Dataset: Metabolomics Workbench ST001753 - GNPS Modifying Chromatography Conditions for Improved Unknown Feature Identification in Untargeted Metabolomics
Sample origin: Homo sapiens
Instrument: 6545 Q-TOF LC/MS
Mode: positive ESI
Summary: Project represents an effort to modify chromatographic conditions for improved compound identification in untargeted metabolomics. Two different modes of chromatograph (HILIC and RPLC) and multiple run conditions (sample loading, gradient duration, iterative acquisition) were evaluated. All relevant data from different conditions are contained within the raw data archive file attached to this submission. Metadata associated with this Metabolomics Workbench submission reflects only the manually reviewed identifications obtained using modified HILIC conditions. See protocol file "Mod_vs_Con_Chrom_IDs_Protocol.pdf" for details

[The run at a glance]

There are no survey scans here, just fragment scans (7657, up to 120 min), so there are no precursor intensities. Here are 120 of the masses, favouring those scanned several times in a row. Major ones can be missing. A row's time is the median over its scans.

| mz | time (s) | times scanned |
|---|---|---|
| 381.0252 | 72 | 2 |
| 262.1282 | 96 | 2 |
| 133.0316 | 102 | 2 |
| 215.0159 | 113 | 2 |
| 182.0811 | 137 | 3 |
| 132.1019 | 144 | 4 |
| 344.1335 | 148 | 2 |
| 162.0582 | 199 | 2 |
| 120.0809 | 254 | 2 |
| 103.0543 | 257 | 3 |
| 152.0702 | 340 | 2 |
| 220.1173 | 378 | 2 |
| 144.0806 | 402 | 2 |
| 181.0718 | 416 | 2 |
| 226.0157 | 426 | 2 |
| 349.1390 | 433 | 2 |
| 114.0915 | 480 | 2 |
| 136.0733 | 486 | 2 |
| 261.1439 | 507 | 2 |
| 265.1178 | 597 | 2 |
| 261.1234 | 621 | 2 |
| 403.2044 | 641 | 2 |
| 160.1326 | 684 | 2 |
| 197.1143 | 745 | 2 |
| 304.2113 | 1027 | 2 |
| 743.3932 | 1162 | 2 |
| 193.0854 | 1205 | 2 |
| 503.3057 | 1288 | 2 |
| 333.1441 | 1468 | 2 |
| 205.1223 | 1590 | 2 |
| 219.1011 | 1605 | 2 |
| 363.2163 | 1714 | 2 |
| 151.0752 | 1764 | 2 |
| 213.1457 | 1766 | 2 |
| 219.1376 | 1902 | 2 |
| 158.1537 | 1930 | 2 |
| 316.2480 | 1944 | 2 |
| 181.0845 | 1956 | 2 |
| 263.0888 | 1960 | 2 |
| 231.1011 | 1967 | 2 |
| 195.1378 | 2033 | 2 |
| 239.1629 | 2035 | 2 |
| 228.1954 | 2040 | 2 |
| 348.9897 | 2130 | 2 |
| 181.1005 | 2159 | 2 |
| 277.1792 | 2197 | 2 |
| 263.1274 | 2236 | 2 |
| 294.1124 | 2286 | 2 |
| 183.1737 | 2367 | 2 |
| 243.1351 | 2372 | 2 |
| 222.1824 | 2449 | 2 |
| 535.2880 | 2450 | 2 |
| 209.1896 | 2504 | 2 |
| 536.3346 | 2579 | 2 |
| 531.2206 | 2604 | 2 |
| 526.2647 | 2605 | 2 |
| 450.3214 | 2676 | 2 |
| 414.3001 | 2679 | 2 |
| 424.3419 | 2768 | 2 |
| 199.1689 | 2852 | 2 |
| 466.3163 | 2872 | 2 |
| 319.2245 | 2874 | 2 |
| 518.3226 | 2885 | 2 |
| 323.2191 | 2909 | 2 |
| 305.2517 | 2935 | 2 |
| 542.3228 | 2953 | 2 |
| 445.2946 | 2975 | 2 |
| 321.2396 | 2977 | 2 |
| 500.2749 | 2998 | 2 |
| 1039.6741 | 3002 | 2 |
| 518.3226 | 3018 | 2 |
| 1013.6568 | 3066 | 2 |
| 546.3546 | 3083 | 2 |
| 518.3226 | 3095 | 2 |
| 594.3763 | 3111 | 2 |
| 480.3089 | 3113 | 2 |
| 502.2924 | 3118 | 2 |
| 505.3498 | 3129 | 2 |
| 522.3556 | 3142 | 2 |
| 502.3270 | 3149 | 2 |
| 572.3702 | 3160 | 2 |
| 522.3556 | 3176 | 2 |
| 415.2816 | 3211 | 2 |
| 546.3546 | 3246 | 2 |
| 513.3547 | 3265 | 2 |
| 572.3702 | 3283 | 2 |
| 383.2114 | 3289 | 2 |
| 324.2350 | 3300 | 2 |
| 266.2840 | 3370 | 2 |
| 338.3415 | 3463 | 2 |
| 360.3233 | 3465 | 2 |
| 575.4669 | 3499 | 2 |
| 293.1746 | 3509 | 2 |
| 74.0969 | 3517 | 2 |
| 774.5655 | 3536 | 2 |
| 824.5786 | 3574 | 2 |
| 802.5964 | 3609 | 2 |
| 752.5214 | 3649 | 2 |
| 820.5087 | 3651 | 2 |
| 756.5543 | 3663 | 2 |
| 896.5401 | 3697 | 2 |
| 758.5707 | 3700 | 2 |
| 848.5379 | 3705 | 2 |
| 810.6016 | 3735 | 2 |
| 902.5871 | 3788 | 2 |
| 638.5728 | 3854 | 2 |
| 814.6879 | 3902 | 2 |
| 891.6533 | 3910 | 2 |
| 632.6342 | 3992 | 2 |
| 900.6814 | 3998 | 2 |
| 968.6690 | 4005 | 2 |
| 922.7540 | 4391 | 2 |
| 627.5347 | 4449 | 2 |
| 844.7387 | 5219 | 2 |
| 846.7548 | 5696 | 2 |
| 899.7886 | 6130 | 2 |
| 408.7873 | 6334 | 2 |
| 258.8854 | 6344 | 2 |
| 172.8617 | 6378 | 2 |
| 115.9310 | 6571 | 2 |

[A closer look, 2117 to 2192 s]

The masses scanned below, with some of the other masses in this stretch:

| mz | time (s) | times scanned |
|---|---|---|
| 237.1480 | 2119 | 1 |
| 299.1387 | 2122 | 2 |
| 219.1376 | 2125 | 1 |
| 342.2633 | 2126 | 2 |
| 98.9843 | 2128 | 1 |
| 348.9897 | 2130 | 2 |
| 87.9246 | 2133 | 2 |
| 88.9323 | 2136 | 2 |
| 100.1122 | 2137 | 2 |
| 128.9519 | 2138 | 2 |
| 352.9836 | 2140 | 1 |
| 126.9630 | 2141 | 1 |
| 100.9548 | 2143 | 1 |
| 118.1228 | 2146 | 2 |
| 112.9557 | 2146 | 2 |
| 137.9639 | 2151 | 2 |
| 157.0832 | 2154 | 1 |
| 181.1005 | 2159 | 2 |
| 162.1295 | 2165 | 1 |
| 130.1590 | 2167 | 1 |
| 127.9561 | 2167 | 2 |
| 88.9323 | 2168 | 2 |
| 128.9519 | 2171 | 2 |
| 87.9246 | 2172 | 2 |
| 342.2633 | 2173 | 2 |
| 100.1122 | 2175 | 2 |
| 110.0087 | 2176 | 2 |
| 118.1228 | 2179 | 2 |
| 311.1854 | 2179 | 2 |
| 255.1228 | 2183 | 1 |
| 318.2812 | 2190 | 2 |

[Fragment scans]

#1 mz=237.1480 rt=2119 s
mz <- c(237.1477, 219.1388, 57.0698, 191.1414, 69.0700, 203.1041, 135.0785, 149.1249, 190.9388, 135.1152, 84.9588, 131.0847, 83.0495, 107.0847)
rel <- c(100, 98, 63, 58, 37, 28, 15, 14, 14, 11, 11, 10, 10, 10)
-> Composition C14H21O3+; not identified further.

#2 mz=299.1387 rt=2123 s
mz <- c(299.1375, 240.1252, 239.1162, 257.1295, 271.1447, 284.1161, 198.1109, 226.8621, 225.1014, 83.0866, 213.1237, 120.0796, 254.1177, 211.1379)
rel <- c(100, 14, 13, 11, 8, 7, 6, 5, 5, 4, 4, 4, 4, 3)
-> Best ion formula, uncertain: C17H19N2O3+.

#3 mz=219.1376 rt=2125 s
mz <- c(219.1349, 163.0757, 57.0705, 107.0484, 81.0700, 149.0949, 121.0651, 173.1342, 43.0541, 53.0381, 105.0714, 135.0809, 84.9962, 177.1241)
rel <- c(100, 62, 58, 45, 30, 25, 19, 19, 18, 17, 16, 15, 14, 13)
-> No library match. Ranked ion formulas (unconfirmed): C14H19O2+, score 0.79. Under C14H19O2+: fragment formulas: 163.0757 C10H11O2+, 149.0949 C10H13O+, 135.0809 C9H11O+, 121.0651 C8H9O+, 107.0484 C7H7O+, 81.0700 C6H9+, 57.0705 C4H9+, 53.0381 C4H5+, 43.0541 C3H7+. Losses from the precursor: C4H8 to 163.0757.

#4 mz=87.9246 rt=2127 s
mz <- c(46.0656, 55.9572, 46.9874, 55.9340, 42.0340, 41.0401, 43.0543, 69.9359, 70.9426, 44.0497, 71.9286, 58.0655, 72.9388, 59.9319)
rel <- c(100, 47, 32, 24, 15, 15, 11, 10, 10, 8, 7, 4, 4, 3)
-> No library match. No formula scored well.

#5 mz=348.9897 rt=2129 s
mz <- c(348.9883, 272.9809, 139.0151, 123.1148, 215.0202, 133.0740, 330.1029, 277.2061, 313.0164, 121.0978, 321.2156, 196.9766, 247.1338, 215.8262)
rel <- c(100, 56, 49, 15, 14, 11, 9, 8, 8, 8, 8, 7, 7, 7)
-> [M+Na]+ of C9H18Cl3O4P; best candidate, uncertain: Tris(1-chloro-2-propyl)phosphate, CC(CCl)OP(=O)(OC(C)CCl)OC(C)CCl.

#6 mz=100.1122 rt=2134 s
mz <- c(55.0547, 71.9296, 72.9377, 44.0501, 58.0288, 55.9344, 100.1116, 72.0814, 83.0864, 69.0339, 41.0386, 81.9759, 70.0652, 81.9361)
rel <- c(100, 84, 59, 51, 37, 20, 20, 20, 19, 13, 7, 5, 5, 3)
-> Ion C6H14N+, likely [M+H]+ of C6H13N; structure open.

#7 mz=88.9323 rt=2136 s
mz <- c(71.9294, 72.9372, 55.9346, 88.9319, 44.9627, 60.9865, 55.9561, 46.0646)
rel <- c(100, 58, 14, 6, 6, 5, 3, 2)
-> Reads as inorganic or metal-containing ion. (p = 0.80)

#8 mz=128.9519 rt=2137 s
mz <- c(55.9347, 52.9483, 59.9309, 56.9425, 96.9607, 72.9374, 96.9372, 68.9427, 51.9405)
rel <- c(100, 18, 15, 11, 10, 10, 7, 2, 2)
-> Reads as inorganic or metal-containing ion. (p = 0.80)

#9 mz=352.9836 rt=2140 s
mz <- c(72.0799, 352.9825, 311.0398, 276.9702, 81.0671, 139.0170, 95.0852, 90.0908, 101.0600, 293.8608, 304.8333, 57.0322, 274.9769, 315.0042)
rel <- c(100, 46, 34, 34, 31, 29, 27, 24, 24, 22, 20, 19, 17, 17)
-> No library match. No formula scored well. Low-mass fragments fit 101.0600 C5H9O2+, 95.0852 C7H11+, 90.0908 C4H12NO+, 72.0799 C4H10N+.

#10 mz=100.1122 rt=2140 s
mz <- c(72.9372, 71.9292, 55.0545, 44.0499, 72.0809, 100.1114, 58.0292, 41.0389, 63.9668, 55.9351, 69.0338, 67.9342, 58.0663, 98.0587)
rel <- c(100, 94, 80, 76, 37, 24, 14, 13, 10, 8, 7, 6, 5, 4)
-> Ion C6H14N+, likely [M+H]+ of C6H13N; structure open.

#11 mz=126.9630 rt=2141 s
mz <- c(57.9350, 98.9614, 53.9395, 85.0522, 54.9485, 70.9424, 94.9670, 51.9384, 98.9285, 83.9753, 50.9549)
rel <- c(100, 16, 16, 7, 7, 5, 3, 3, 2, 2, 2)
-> Reads as inorganic or metal-containing ion. (p = 0.80)

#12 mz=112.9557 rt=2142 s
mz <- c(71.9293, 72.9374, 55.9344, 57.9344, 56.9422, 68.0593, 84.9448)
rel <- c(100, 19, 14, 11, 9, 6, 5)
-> Reads as inorganic or metal-containing ion. (p = 0.80)

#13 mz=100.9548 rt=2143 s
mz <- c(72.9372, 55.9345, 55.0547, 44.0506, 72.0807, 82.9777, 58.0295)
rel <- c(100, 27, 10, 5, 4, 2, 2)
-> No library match. No formula scored well. Losses from the precursor: CH3NO to 55.9345.

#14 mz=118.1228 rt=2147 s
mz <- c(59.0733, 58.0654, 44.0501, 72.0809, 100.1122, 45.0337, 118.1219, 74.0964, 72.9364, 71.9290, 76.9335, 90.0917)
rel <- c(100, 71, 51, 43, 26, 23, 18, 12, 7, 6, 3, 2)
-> Likely N,N-Diethylethanolamine, CCN(CC)CCO (C6H15NO, [M+H]+). (p = 0.80).
Assigned peaks:
  m/z 44.0501 C2H6N+
  m/z 45.0337 C2H5O+
  m/z 58.0654 C3H8N+
  m/z 72.0809 C4H10N+
  m/z 74.0964 C4H12N+
  m/z 100.1122 C6H14N+
  m/z 118.1219 C6H16NO+ precursor
Chance of each structure for C6H15NO [M+H]+:
  N,N-Diethylethanolamine, CCN(CC)CCO (80%)
  other (20%)

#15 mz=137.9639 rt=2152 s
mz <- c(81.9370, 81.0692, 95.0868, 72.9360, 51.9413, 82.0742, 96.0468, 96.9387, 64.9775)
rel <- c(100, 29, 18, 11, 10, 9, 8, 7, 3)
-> Reads as inorganic or metal-containing ion. (p = 0.80)

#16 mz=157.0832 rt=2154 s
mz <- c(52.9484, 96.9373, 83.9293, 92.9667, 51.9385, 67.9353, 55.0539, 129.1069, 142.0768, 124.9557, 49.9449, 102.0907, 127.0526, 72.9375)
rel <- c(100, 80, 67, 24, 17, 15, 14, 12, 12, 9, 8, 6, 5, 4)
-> Reads as inorganic or metal-containing ion. (p = 0.80)

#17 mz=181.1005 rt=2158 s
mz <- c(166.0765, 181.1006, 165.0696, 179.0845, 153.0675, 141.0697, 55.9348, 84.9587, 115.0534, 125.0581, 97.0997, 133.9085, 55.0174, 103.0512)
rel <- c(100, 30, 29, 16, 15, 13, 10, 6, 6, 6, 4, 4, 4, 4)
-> Best ion formula, uncertain: C14H13+. This scan alone may not settle the call. (p = 0.83).
Assigned peaks:
  m/z 115.0534 C9H7+
  m/z 141.0697 C11H9+
  m/z 165.0696 C13H9+
  m/z 166.0765 C13H10+•
  m/z 181.1006 C14H13+ precursor

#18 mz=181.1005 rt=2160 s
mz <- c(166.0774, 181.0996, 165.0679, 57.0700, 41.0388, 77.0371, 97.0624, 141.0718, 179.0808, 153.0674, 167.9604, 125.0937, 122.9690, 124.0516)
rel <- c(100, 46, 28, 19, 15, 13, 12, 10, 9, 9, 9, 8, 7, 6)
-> Best ion formula, uncertain: C14H13+. (p = 0.85).
Assigned peaks:
  m/z 41.0388 C3H5+
  m/z 166.0774 C13H10+•
  m/z 181.0996 C14H13+ precursor

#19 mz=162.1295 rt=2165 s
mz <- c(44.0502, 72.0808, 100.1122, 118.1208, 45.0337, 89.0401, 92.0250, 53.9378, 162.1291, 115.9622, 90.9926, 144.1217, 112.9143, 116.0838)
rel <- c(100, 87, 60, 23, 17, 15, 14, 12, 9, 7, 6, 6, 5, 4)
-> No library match. No formula scored well. Low-mass fragments fit 100.1122 C6H14N+, 72.0808 C4H10N+, 44.0502 C2H6N+.

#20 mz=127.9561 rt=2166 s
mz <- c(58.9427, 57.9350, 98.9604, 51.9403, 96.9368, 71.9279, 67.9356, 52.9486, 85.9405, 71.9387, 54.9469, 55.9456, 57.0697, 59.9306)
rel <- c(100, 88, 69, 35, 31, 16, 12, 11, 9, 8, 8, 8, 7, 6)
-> Reads as inorganic or metal-containing ion. (p = 0.80)

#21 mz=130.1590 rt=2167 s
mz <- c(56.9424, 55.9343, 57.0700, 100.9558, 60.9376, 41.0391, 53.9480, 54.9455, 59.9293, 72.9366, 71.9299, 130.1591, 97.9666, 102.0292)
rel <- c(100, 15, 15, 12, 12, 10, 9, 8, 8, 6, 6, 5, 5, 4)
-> Composition C8H20N+; not identified further. This scan alone may not settle the call. Much of the strong signal is not assigned to this ion.

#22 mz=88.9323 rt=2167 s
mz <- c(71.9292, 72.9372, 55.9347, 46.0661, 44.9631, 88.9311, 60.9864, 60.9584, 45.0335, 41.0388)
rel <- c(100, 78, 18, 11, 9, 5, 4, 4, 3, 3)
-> Reads as inorganic or metal-containing ion. (p = 0.80)

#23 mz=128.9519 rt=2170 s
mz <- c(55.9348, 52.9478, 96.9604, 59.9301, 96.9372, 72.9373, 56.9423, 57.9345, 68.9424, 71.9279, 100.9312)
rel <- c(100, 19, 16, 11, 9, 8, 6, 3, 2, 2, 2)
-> Reads as inorganic or metal-containing ion. (p = 0.80)

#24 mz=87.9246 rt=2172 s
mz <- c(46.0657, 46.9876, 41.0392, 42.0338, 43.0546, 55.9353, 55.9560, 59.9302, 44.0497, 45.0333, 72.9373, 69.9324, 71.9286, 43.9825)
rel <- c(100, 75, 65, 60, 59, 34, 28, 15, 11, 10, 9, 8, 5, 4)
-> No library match. No formula scored well. Losses from the precursor: CO to 59.9302.

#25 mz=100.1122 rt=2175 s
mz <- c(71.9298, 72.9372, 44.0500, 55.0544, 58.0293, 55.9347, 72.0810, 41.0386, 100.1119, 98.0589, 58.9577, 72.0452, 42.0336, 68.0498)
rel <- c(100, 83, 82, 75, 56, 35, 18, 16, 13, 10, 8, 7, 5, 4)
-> Ion C6H14N+, likely [M+H]+ of C6H13N; structure open. Much of the strong signal is not assigned to this ion.

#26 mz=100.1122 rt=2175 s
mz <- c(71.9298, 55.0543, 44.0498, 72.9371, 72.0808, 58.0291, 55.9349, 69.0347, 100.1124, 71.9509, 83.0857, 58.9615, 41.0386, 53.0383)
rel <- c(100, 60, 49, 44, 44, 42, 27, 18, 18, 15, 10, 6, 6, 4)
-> Ion C6H14N+, likely [M+H]+ of C6H13N; structure open. Much of the strong signal is not assigned to this ion.

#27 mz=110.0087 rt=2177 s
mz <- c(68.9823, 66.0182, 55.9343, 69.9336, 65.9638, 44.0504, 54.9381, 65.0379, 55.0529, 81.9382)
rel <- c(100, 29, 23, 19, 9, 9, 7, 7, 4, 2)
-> Reads as inorganic or metal-containing ion. (p = 0.80)

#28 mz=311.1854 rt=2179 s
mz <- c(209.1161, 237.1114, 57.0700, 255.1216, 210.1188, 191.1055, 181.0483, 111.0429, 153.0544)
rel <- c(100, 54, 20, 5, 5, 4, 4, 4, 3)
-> Ion C17H27O5+, likely [M+H]+ of C17H26O5; structure open. (p = 0.82).
Assigned peaks:
  m/z 57.0700 C4H9+
  m/z 191.1055 C12H15O2+
  m/z 209.1161 C12H17O3+
  m/z 237.1114 C13H17O4+
  m/z 255.1216 C13H19O5+

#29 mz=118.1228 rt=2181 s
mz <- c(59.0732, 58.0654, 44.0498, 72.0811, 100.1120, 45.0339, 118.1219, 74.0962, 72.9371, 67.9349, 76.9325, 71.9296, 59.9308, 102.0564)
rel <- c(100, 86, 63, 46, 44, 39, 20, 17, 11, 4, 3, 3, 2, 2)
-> Likely N,N-Diethylethanolamine, CCN(CC)CCO (C6H15NO, [M+H]+). (p = 0.80). Class: Organonitrogen compounds.
Assigned peaks:
  m/z 44.0498 C2H6N+
  m/z 45.0339 C2H5O+
  m/z 58.0654 C3H8N+
  m/z 72.0811 C4H10N+
  m/z 74.0962 C4H12N+
  m/z 100.1120 C6H14N+
  m/z 118.1219 C6H16NO+ precursor
Chance of each structure for C6H15NO [M+H]+:
  N,N-Diethylethanolamine, CCN(CC)CCO (80%)
  other (20%)

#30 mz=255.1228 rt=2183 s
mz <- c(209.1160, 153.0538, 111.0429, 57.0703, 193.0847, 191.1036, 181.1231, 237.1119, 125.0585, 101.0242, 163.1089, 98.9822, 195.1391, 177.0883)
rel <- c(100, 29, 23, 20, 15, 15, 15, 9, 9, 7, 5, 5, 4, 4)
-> Ion C13H19O5+, likely [M+H]+ of C13H18O5; structure open. (p = 0.91).
Assigned peaks:
  m/z 57.0703 C4H9+
  m/z 111.0429 C6H7O2+
  m/z 125.0585 C7H9O2+
  m/z 153.0538 C8H9O3+
  m/z 193.0847 C11H13O3+
  m/z 209.1160 C12H17O3+
  m/z 237.1119 C13H17O4+
Chance of each structure for C13H18O5 [M+H]+:
  CC(=O)C(CC(=O)O)C1=C(O)CC(C)(C)CC1=O (25%)
  CC1(C)CC(=O)C(=C(O)CCCC(=O)O)C(=O)C1 (22%)
  CC1(C)CC2(C)CC(=O)C1C(C(=O)O)C2C(=O)O (9%)
  other (44%)

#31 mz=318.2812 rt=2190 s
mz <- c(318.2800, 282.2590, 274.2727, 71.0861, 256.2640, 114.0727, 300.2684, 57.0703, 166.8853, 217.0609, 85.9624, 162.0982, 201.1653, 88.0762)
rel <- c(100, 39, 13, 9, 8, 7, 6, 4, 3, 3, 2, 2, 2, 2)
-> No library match. Ranked ion formulas (unconfirmed): C18H37FNO2+, score 0.08. Losses from the precursor: 2 H2O to 282.2590. Low-mass fragments fit 88.0762 C4H10NO+, 71.0861 C5H11+, 57.0703 C4H9+.

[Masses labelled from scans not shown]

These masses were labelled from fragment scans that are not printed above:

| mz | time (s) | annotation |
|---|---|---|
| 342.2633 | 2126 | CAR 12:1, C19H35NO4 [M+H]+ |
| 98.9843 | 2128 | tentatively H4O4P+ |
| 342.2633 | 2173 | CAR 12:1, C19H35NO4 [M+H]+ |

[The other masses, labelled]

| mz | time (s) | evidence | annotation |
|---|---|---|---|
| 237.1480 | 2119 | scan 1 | probably C14H21O3+ |
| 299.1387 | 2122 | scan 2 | tentatively C17H19N2O3+ |
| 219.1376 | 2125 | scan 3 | not assigned |
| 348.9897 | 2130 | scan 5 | tentatively Tris(1-chloro-2-propyl)phosphate, C9H18Cl3O4P [M+Na]+, usually a lab contaminant |
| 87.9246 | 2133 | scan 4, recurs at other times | not assigned (perhaps background, or a peak's tail) |
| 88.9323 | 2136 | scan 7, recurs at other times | probably an inorganic or metal-containing ion (perhaps background, or a peak's tail) |
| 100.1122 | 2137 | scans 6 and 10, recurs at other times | probably C6H13N [M+H]+ (perhaps background, or a peak's tail) |
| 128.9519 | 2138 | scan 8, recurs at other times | probably an inorganic or metal-containing ion (perhaps background, or a peak's tail) |
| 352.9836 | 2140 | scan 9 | not assigned |
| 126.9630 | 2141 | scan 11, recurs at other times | probably an inorganic or metal-containing ion (perhaps background, or a peak's tail) |
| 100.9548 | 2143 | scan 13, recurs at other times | not assigned (perhaps background, or a peak's tail) |
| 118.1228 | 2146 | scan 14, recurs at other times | likely N,N-Diethylethanolamine, C6H15NO [M+H]+, usually a lab contaminant (perhaps background, or a peak's tail) |
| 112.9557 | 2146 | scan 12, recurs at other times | probably an inorganic or metal-containing ion (perhaps background, or a peak's tail) |
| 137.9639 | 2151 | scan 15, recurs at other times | probably an inorganic or metal-containing ion (perhaps background, or a peak's tail) |
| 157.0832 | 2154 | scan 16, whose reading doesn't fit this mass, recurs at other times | not assigned (perhaps background, or a peak's tail) |
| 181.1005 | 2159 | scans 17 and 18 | tentatively C14H13+ |
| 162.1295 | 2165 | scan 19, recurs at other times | not assigned (perhaps background, or a peak's tail) |
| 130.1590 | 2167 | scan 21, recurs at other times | probably C8H20N+ (the spectrum may be mixed) (perhaps background, or a peak's tail) |
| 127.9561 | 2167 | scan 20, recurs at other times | probably an inorganic or metal-containing ion (perhaps background, or a peak's tail) |
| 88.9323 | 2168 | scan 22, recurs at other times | probably an inorganic or metal-containing ion (perhaps background, or a peak's tail) |
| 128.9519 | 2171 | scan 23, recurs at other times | probably an inorganic or metal-containing ion (perhaps background, or a peak's tail) |
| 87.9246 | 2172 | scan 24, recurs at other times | not assigned (perhaps background, or a peak's tail) |
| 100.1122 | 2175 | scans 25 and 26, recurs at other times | probably C6H13N [M+H]+ (the spectrum may be mixed) (perhaps background, or a peak's tail) |
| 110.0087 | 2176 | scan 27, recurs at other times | probably an inorganic or metal-containing ion (perhaps background, or a peak's tail) |
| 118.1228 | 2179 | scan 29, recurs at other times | likely N,N-Diethylethanolamine, C6H15NO [M+H]+, usually a lab contaminant (perhaps background, or a peak's tail) |
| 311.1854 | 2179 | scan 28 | probably C17H26O5 [M+H]+ |
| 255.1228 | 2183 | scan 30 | probably C13H18O5 [M+H]+ |
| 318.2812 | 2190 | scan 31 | not assigned |